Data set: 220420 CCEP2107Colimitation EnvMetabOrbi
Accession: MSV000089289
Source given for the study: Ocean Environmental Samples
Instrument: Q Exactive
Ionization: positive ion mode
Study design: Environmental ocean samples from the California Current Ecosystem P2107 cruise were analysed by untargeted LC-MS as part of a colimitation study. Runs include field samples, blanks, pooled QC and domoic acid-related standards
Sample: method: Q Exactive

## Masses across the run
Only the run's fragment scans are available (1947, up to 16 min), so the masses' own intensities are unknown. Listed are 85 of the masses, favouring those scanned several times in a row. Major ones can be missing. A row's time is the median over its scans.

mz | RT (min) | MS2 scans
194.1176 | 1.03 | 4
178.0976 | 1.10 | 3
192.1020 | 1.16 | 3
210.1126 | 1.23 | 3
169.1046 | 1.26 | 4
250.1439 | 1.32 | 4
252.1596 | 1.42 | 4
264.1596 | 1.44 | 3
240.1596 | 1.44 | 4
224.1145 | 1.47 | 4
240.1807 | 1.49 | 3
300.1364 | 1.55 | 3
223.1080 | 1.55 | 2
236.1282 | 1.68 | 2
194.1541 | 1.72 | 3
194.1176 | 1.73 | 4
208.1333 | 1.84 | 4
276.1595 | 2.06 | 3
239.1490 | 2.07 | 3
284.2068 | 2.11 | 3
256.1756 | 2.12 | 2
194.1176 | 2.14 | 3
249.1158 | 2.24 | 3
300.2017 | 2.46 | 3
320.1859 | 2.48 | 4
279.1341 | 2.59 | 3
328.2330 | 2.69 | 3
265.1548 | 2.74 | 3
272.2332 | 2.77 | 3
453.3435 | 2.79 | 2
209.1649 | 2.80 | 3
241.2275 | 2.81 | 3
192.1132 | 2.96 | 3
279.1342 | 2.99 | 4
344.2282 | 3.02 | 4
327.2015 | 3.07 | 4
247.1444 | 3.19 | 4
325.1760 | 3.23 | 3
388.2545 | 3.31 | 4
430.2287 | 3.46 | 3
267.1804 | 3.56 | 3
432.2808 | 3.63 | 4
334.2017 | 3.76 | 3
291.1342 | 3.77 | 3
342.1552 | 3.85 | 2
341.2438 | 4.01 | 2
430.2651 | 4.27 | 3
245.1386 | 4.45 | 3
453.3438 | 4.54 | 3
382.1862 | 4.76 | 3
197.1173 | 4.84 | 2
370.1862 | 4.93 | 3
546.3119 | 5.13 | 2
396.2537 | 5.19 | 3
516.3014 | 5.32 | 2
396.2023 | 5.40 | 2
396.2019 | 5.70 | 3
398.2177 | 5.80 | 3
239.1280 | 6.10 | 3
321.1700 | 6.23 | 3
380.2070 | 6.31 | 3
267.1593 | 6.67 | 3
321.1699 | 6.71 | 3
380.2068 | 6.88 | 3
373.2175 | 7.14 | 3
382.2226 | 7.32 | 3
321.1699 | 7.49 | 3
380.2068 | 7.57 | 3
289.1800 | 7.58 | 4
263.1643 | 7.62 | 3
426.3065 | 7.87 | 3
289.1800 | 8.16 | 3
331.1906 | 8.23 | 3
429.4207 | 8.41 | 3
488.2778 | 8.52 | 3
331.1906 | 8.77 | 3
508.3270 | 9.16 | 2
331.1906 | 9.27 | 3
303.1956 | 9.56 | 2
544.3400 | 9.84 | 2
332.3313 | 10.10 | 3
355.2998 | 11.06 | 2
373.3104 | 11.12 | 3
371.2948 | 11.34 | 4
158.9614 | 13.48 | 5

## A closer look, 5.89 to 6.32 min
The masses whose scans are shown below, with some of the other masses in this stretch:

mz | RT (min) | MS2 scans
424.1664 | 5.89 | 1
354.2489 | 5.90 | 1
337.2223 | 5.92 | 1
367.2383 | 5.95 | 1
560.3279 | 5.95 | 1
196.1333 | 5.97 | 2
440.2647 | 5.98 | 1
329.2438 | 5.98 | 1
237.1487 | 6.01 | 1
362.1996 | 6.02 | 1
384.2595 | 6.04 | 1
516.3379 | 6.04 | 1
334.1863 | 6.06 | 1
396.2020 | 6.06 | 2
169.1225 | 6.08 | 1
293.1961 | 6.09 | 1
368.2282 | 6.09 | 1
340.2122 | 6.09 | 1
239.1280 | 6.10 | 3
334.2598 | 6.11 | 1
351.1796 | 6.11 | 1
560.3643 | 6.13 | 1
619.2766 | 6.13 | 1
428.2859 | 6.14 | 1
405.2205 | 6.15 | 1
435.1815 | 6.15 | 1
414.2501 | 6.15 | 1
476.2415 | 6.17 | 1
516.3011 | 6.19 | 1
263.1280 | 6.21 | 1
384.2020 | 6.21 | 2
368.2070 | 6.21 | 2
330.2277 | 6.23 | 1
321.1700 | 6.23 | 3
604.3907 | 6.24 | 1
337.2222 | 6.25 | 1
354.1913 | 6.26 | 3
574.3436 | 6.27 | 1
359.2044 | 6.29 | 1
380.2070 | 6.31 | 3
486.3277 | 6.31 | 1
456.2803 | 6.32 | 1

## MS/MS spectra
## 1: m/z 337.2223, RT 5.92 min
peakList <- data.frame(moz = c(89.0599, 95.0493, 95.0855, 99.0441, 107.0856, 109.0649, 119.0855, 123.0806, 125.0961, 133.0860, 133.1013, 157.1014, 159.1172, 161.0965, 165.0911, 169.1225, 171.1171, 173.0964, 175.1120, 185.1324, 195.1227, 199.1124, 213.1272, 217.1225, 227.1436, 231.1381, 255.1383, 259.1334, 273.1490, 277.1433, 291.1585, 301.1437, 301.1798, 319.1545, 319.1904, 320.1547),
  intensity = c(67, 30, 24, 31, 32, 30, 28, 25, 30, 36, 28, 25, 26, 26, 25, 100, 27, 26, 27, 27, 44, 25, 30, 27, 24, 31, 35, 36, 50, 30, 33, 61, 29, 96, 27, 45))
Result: Likely formula C16H32O7 ([M+H]+, ion C16H33O7+).
Peaks:
- m/z 195.1227 C8H19O5+
- m/z 185.1324 C14H17+
- m/z 175.1120 C12H15O+
- m/z 173.0964 C12H13O+
- m/z 171.1171 C13H15+
- m/z 169.1225 C10H17O2+
- m/z 165.0911 C10H13O2+
- m/z 161.0965 C11H13O+
- m/z 159.1172 C12H15+
- m/z 157.1014 C12H13+
- m/z 133.1013 C10H13+
- m/z 133.0860 C6H13O3+
- m/z 125.0961 C8H13O+
- m/z 123.0806 C8H11O+
- m/z 119.0855 C9H11+
- m/z 109.0649 C7H9O+
- m/z 107.0856 C8H11+
- m/z 99.0441 C5H7O2+
- m/z 95.0855 C7H11+
- m/z 95.0493 C6H7O+
- m/z 89.0599 C4H9O2+

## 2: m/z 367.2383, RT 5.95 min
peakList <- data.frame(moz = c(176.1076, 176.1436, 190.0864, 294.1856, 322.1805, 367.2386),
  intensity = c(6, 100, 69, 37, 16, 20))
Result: [M+H]+ of 2-Benzyl-2-dimethylamino-1-(4-morpholinophenyl)-1-butanone (C23H30N2O2); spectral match. c1ccc(CC(CC)(C(=O)c2ccc(N3CCOCC3)cc2)N(C)C)cc1 A positional isomer or stereoisomer could give the same spectrum.
Peaks:
- m/z 367.2386 precursor
- m/z 322.1805 C21H24NO2+ loss of C2H7N
- m/z 294.1856 C20H24NO+ loss of C3H7NO
- m/z 190.0864 C11H12NO2+ (piece *C(=O)c1ccc(N2CCOCC2)cc1)
- m/z 176.1436 C12H18N+ (piece *C(CC)(Cc1ccccc1)N(C)C)
- m/z 176.1076 C11H14NO+

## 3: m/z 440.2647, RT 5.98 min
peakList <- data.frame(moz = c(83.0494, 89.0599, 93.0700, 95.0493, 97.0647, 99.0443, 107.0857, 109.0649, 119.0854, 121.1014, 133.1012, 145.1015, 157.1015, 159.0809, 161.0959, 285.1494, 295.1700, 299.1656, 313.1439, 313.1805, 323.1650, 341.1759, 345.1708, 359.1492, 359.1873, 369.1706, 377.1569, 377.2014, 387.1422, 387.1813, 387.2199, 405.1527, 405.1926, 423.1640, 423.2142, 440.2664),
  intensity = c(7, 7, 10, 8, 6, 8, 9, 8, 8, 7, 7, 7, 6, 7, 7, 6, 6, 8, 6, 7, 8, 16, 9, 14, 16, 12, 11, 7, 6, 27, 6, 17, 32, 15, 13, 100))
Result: Best ion formula, uncertain: C23H38NO7+. This spectrum alone may not be enough to confirm it.

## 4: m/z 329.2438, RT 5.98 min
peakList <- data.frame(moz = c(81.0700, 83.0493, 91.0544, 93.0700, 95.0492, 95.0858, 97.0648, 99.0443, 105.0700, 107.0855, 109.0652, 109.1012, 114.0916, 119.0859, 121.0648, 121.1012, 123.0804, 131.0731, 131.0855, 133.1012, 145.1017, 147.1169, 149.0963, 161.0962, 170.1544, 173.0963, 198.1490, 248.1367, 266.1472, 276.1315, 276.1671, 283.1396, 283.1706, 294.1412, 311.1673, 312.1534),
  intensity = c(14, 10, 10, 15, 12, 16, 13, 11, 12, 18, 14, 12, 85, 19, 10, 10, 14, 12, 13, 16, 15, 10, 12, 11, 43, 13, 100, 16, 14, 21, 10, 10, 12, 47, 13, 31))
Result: Likely formula C17H32N2O4 ([M+H]+, ion C17H33N2O4+). This scan alone may not settle the call.
Ranked candidates for C17H32N2O4 [M+H]+:
- CCCCCNC(=O)CCCCC(=O)NCCCCCC(=O)O (in silico), p=0.19
- none of these, p=0.81
Peaks:
- m/z 198.1490 C11H20NO2+
- m/z 173.0963 C12H13O+
- m/z 170.1544 C10H20NO+
- m/z 161.0962 C11H13O+
- m/z 149.0963 C10H13O+
- m/z 147.1169 C11H15+
- m/z 145.1017 C11H13+
- m/z 133.1012 C10H13+
- m/z 131.0855 C10H11+
- m/z 131.0731 C9H9N+•
- m/z 123.0804 C8H11O+
- m/z 121.0648 C8H9O+
- m/z 119.0859 C9H11+
- m/z 114.0916 C6H12NO+
- m/z 109.1012 C8H13+
- m/z 109.0652 C7H9O+
- m/z 107.0855 C8H11+
- m/z 105.0700 C8H9+
- m/z 99.0443 C5H7O2+
- m/z 97.0648 C6H9O+
- m/z 95.0858 C7H11+
- m/z 95.0492 C6H7O+
- m/z 93.0700 C7H9+
- m/z 91.0544 C7H7+
- m/z 83.0493 C5H7O+
- m/z 81.0700 C6H9+

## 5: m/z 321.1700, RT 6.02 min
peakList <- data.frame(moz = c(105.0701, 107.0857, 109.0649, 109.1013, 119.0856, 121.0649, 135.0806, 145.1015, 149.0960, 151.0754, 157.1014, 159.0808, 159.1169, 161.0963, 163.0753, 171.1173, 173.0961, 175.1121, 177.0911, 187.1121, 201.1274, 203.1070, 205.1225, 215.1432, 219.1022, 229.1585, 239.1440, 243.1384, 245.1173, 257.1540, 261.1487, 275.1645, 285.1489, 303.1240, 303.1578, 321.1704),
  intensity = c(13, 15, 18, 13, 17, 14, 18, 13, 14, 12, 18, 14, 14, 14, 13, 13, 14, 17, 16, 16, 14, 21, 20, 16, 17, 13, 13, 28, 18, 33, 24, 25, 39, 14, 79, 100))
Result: Losses from the precursor: 2 H2O to 285.1489, CH2O2 to 275.1645, C2H4O2 to 261.1487, CH2O2 + H2O to 257.1540. Small ions: 171.1173 C13H15+, 159.1169 C12H15+, 157.1014 C12H13+, 151.0754 C9H11O2+, 149.0960 C10H13O+, 145.1015 C11H13+, 135.0806 C9H11O+, 121.0649 C8H9O+, 119.0856 C9H11+, 109.1013 C8H13+, 109.0649 C7H9O+, 107.0857 C8H11+, 105.0701 C8H9+.

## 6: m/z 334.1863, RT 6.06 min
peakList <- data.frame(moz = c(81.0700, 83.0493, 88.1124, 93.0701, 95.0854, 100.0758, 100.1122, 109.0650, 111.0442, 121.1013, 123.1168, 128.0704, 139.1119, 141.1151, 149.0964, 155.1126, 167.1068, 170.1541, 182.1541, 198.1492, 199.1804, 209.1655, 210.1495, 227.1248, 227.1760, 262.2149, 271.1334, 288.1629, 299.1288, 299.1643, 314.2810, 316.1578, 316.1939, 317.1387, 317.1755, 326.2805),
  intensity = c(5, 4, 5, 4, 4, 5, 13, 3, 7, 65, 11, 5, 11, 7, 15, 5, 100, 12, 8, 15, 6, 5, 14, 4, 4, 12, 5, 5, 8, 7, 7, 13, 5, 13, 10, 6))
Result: Likely formula C15H24O7 ([M+NH4]+, ion C15H28NO7+).
Peaks:
- m/z 210.1495 C12H20NO2+
- m/z 198.1492 C11H20NO2+
- m/z 182.1541 C11H20NO+
- m/z 170.1541 C10H20NO+
- m/z 167.1068 C10H15O2+
- m/z 149.0964 C10H13O+
- m/z 139.1119 C9H15O+
- m/z 123.1168 C9H15+
- m/z 111.0442 C6H7O2+
- m/z 93.0701 C7H9+
- m/z 81.0700 C6H9+

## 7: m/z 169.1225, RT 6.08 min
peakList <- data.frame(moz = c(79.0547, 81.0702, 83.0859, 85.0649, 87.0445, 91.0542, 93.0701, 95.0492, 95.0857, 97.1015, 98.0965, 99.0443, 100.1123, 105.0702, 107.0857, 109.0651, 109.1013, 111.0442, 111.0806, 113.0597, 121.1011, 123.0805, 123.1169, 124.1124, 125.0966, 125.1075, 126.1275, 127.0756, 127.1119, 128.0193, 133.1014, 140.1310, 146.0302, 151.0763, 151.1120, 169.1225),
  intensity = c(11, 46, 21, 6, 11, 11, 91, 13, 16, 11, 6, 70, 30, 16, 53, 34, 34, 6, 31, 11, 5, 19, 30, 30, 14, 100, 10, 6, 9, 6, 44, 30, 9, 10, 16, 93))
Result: Likely formula C10H16O2 ([M+H]+, ion C10H17O2+).
Ranked candidates for C10H16O2 [M+H]+:
- Jasmine lactone, CCC=CCC1CCCC(=O)O1, p=0.42
- dec-7-ene-2,4-dione, CCC=CCCC(=O)CC(C)=O, p=0.04
- 8-methylnon-7-ene-2,4-dione, CC(=O)CC(=O)CCC=C(C)C, p=0.03
- none of these, p=0.51
Peaks:
- m/z 169.1225 precursor
- m/z 151.1120 C10H15O+ loss of H2O
- m/z 133.1014 C10H13+ loss of 2 H2O
- m/z 127.0756 C7H11O2+ loss of C3H6
- m/z 125.0966 C8H13O+ loss of C2H4O
- m/z 123.1169 C9H15+ loss of CH2O2
- m/z 123.0805 C8H11O+ loss of C2H6O
- m/z 113.0597 C6H9O2+ loss of C4H8
- m/z 111.0806 C7H11O+ loss of C3H6O
- m/z 111.0442 C6H7O2+ loss of C4H10
- m/z 109.1013 C8H13+ loss of C2H4O2
- m/z 109.0651 C7H9O+ loss of C3H8O
- m/z 107.0857 C8H11+ loss of C2H6O2
- m/z 105.0702 C8H9+
- m/z 99.0443 C5H7O2+ loss of C5H10
- m/z 97.1015 C7H13+ loss of C3H4O2
- m/z 95.0857 C7H11+ loss of C3H6O2
- m/z 95.0492 C6H7O+ loss of C4H10O
- m/z 93.0701 C7H9+ loss of C3H8O2
- m/z 91.0542 C7H7+
- m/z 87.0445 C4H7O2+ loss of C6H10
- m/z 85.0649 C5H9O+ loss of C5H8O
- m/z 83.0859 C6H11+ loss of C4H6O2
- m/z 81.0702 C6H9+ loss of C4H8O2
- m/z 79.0547 C6H7+ loss of C4H10O2

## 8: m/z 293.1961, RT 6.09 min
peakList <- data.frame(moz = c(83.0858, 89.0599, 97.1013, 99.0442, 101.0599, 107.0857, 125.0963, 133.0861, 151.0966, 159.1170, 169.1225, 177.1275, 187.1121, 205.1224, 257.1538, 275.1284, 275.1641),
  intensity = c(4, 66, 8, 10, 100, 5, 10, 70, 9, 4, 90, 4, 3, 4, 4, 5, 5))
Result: Likely formula C14H28O6 ([M+H]+, ion C14H29O6+).
Peaks:
- m/z 205.1224 C13H17O2+
- m/z 177.1275 C12H17O+
- m/z 151.0966 C6H15O4+
- m/z 133.0861 C6H13O3+
- m/z 125.0963 C8H13O+
- m/z 107.0857 C8H11+
- m/z 101.0599 C5H9O2+
- m/z 99.0442 C5H7O2+
- m/z 97.1013 C7H13+
- m/z 89.0599 C4H9O2+

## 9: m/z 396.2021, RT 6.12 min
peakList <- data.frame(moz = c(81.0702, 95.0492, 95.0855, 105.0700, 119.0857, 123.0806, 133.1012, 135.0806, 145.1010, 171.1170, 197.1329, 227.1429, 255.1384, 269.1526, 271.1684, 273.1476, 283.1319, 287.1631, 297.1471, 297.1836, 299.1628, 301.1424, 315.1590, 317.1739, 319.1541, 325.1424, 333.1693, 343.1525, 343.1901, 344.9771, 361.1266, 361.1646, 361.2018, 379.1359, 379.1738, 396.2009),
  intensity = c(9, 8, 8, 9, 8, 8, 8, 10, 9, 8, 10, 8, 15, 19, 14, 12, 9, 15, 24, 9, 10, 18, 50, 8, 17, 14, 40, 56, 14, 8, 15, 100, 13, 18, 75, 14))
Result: Likely formula C20H26O7 ([M+NH4]+, ion C20H30NO7+).

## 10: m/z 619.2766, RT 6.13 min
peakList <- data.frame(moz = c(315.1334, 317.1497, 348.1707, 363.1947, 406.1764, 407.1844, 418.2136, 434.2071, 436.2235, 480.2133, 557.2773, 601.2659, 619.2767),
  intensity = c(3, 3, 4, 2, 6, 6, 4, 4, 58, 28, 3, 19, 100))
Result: Likely formula C33H38N4O8 ([M+H]+, ion C33H39N4O8+). Class: Tetrapyrroles and derivatives.
Peaks:
- m/z 619.2767 precursor
- m/z 601.2659 C33H37N4O7+ loss of H2O
- m/z 557.2773 C32H37N4O5+ loss of CH2O3
- m/z 480.2133 C26H30N3O6+
- m/z 436.2235 C25H30N3O4+
- m/z 434.2071 C25H28N3O4+
- m/z 418.2136 C25H28N3O3+
- m/z 407.1844 C23H25N3O4+•
- m/z 406.1764 C23H24N3O4+
- m/z 348.1707 C21H22N3O2+
- m/z 317.1497 C17H21N2O4+
- m/z 315.1334 C17H19N2O4+

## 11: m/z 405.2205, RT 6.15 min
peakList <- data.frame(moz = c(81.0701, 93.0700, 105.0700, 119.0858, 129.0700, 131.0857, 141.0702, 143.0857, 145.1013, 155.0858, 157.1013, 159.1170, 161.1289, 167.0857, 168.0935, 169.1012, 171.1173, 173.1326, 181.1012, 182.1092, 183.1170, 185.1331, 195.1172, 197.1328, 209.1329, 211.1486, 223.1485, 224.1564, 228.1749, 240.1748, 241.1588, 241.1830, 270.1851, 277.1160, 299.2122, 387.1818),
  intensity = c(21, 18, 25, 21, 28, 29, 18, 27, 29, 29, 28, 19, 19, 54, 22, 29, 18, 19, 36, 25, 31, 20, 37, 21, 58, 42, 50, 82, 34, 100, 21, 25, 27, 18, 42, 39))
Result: Small ions: 173.1326 C13H17+, 171.1173 C13H15+, 169.1012 C13H13+, 161.1289 C7H17N2O2+, 159.1170 C12H15+, 157.1013 C12H13+, 155.0858 C12H11+, 145.1013 C11H13+, 143.0857 C11H11+, 141.0702 C11H9+, 131.0857 C10H11+, 129.0700 C10H9+, 119.0858 C9H11+, 105.0700 C8H9+, 93.0700 C7H9+, 81.0701 C6H9+. Ranked ion formulas (unconfirmed): C22H33N2O3S+, score 0.48.

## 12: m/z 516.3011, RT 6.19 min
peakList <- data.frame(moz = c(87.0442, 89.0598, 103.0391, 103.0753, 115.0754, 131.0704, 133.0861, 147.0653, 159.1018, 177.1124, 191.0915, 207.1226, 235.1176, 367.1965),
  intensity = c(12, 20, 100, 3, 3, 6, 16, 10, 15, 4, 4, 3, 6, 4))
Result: Likely formula C22H42O12 ([M+NH4]+, ion C22H46NO12+). This scan alone may not settle the call.
Ranked candidates for C22H42O12 [M+NH4]+:
- CCOC(=O)CCOCCOCCOCCOCCOCCOCCOCCOCC(=O)OC, p=0.05
- COC(=O)COCCOCCOCCOCCOCCOCCOCCOCCOCC(C)=O (in silico), p=0.04
- COC(=O)CCCOCCOCCOCCOCCOCCOCCOCCOCC(=O)OC (in silico), p=0.03
- none of these, p=0.88
Peaks:
- m/z 235.1176 C10H19O6+
- m/z 191.0915 C8H15O5+
- m/z 177.1124 C8H17O4+
- m/z 159.1018 C8H15O3+
- m/z 147.0653 C6H11O4+
- m/z 133.0861 C6H13O3+
- m/z 131.0704 C6H11O3+
- m/z 103.0391 C4H7O3+
- m/z 89.0598 C4H9O2+
- m/z 87.0442 C4H7O2+

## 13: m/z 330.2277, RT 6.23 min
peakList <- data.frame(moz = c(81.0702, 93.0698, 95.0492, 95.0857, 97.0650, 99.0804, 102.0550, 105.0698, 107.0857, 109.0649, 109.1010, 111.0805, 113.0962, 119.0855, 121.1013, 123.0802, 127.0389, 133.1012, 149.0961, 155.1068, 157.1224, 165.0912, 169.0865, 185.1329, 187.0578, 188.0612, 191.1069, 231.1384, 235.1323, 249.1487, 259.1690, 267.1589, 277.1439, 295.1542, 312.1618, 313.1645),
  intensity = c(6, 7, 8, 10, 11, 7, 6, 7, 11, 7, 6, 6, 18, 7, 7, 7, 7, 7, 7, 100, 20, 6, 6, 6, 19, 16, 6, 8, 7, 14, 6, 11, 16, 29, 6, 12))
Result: Likely formula C17H28O5 ([M+NH4]+, ion C17H32NO5+). This scan alone may not settle the call.
Peaks:
- m/z 267.1589 C15H23O4+
- m/z 259.1690 C17H23O2+
- m/z 249.1487 C15H21O3+
- m/z 235.1323 C14H19O3+
- m/z 231.1384 C15H19O2+
- m/z 185.1329 C14H17+
- m/z 169.0865 C9H13O3+
- m/z 165.0912 C10H13O2+
- m/z 157.1224 C9H17O2+
- m/z 155.1068 C9H15O2+
- m/z 149.0961 C10H13O+
- m/z 133.1012 C10H13+
- m/z 127.0389 C6H7O3+
- m/z 123.0802 C8H11O+
- m/z 119.0855 C9H11+
- m/z 113.0962 C7H13O+
- m/z 111.0805 C7H11O+
- m/z 109.1010 C8H13+
- m/z 109.0649 C7H9O+
- m/z 107.0857 C8H11+
- m/z 105.0698 C8H9+
- m/z 99.0804 C6H11O+
- m/z 97.0650 C6H9O+
- m/z 95.0857 C7H11+
- m/z 95.0492 C6H7O+
- m/z 93.0698 C7H9+
- m/z 81.0702 C6H9+

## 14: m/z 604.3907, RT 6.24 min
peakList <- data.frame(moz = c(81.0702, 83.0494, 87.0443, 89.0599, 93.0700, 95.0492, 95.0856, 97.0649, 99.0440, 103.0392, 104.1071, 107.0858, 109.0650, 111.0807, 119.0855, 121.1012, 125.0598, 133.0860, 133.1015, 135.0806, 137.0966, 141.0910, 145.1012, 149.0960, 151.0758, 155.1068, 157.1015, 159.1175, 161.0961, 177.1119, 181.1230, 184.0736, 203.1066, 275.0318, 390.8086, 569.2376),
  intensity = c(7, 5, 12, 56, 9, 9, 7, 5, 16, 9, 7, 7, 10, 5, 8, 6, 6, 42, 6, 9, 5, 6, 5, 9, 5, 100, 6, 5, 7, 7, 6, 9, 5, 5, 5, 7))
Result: Likely formula C27H54O13 ([M+NH4]+, ion C27H58NO13+). This scan alone may not settle the call.
Peaks:
- m/z 203.1066 C13H15O2+
- m/z 181.1230 C11H17O2+
- m/z 177.1119 C8H17O4+
- m/z 161.0961 C11H13O+
- m/z 159.1175 C12H15+
- m/z 157.1015 C12H13+
- m/z 155.1068 C9H15O2+
- m/z 151.0758 C9H11O2+
- m/z 149.0960 C10H13O+
- m/z 145.1012 C11H13+
- m/z 141.0910 C8H13O2+
- m/z 137.0966 C9H13O+
- m/z 135.0806 C9H11O+
- m/z 133.1015 C10H13+
- m/z 133.0860 C6H13O3+
- m/z 125.0598 C7H9O2+
- m/z 119.0855 C9H11+
- m/z 111.0807 C7H11O+
- m/z 109.0650 C7H9O+
- m/z 107.0858 C8H11+
- m/z 103.0392 C4H7O3+
- m/z 99.0440 C5H7O2+
- m/z 97.0649 C6H9O+
- m/z 95.0856 C7H11+
- m/z 95.0492 C6H7O+
- m/z 93.0700 C7H9+
- m/z 89.0599 C4H9O2+
- m/z 87.0443 C4H7O2+
- m/z 83.0494 C5H7O+
- m/z 81.0702 C6H9+

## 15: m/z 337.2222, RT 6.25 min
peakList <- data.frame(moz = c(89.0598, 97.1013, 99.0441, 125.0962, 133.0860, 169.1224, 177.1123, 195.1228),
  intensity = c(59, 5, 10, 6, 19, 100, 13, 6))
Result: Likely formula C16H32O7 ([M+H]+, ion C16H33O7+).
Peaks:
- m/z 195.1228 C8H19O5+
- m/z 177.1123 C8H17O4+
- m/z 169.1224 C10H17O2+
- m/z 133.0860 C6H13O3+
- m/z 125.0962 C8H13O+
- m/z 99.0441 C5H7O2+
- m/z 97.1013 C7H13+
- m/z 89.0598 C4H9O2+

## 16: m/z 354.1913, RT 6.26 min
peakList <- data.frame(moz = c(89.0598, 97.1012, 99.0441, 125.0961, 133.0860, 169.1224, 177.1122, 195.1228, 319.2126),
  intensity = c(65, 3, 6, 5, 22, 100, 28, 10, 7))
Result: [M+NH4]+ of C18H24O6; a weak lead is Dihydrotetrodecamycin, CC1OC(=O)C2=C1OC1C(O)C3(O)CCCCC3C(C)(C2=O)C1C or something close to it.
Peaks:
- m/z 195.1228 C8H19O5+
- m/z 177.1122 C8H17O4+
- m/z 169.1224 C10H17O2+
- m/z 133.0860 C6H13O3+
- m/z 125.0961 C8H13O+
- m/z 99.0441 C5H7O2+
- m/z 89.0598 C4H9O2+

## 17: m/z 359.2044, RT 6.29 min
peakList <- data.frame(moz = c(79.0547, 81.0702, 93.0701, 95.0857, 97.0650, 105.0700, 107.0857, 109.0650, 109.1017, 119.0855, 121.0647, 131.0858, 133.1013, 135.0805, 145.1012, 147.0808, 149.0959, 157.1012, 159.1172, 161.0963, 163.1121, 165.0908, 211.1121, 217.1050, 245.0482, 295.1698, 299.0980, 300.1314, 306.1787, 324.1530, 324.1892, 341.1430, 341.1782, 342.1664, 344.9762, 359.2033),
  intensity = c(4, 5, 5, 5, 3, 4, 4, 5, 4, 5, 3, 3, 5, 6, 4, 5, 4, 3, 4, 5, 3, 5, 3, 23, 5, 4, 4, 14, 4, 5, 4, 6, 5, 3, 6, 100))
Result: Appears at about the same time as scan 15, and together they fit one molecule, C16H32O7, as [M+H]+ there and [M+Na]+ here. That would make the ion C16H32NaO7+.
Peaks:
- m/z 359.2033 precursor
- m/z 217.1050 C8H18NaO5+
- m/z 165.0908 C10H13O2+
- m/z 163.1121 C11H15O+
- m/z 161.0963 C11H13O+
- m/z 159.1172 C12H15+
- m/z 157.1012 C12H13+
- m/z 149.0959 C10H13O+
- m/z 147.0808 C10H11O+
- m/z 145.1012 C11H13+
- m/z 135.0805 C9H11O+
- m/z 133.1013 C10H13+
- m/z 131.0858 C10H11+
- m/z 121.0647 C8H9O+
- m/z 119.0855 C9H11+
- m/z 109.1017 C8H13+
- m/z 109.0650 C7H9O+
- m/z 107.0857 C8H11+
- m/z 105.0700 C8H9+
- m/z 97.0650 C6H9O+
- m/z 95.0857 C7H11+
- m/z 93.0701 C7H9+
- m/z 81.0702 C6H9+
- m/z 79.0547 C6H7+

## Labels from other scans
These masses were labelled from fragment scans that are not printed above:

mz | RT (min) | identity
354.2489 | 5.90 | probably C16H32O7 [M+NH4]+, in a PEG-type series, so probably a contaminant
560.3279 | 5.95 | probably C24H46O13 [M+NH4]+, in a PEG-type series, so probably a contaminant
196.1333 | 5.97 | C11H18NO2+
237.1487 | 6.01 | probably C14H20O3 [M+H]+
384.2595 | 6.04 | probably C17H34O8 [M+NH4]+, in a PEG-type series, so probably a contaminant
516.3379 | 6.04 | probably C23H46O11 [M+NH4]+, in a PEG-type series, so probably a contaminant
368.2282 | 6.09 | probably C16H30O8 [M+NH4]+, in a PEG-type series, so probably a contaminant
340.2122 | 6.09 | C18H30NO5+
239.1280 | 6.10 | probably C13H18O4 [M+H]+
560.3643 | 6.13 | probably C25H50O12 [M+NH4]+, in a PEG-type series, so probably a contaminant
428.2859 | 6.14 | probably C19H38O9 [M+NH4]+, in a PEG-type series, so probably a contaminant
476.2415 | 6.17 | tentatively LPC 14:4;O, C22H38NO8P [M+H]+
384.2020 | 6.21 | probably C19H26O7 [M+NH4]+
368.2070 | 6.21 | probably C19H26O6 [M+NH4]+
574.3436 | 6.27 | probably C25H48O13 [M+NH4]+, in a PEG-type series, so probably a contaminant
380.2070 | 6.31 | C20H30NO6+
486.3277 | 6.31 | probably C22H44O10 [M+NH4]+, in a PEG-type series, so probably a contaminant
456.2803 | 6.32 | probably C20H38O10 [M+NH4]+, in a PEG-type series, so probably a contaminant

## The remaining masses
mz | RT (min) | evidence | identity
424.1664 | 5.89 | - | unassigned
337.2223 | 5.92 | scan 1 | probably C16H32O7 [M+H]+
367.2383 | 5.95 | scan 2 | putatively 2-Benzyl-2-dimethylamino-1-(4-morpholinophenyl)-1-butanone, C23H30N2O2 [M+H]+, usually a lab contaminant
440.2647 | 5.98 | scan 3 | tentatively C23H38NO7+
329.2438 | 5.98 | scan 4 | probably C17H32N2O4 [M+H]+
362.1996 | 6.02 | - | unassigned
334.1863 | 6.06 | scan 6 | probably C15H24O7 [M+NH4]+
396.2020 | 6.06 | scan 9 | probably C20H26O7 [M+NH4]+
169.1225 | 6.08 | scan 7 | probably C10H16O2 [M+H]+
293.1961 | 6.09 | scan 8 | probably C14H28O6 [M+H]+
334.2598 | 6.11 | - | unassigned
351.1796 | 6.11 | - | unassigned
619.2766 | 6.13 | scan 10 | probably C33H38N4O8 [M+H]+
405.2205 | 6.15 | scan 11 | unassigned
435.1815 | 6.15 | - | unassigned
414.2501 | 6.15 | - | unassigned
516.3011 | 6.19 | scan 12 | probably C22H42O12 [M+NH4]+, in a PEG-type series, so probably a contaminant
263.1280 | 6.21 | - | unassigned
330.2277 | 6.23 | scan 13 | probably C17H28O5 [M+NH4]+
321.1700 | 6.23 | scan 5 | unassigned
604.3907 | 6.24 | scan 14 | probably C27H54O13 [M+NH4]+, in a PEG-type series, so probably a contaminant
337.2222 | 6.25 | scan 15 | probably C16H32O7 [M+H]+
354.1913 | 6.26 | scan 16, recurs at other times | tentatively Dihydrotetrodecamycin or an isomer, C18H24O6 [M+NH4]+ (perhaps background, or a peak's tail)
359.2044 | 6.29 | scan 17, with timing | probably [M+Na]+ of the molecule that gives 337.2222 (C16H32O7)

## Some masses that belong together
- At 6.25 min, 2 masses probably come from one molecule, C16H32O7: 337.2222 [M+H]+ and 359.2044 [M+Na]+.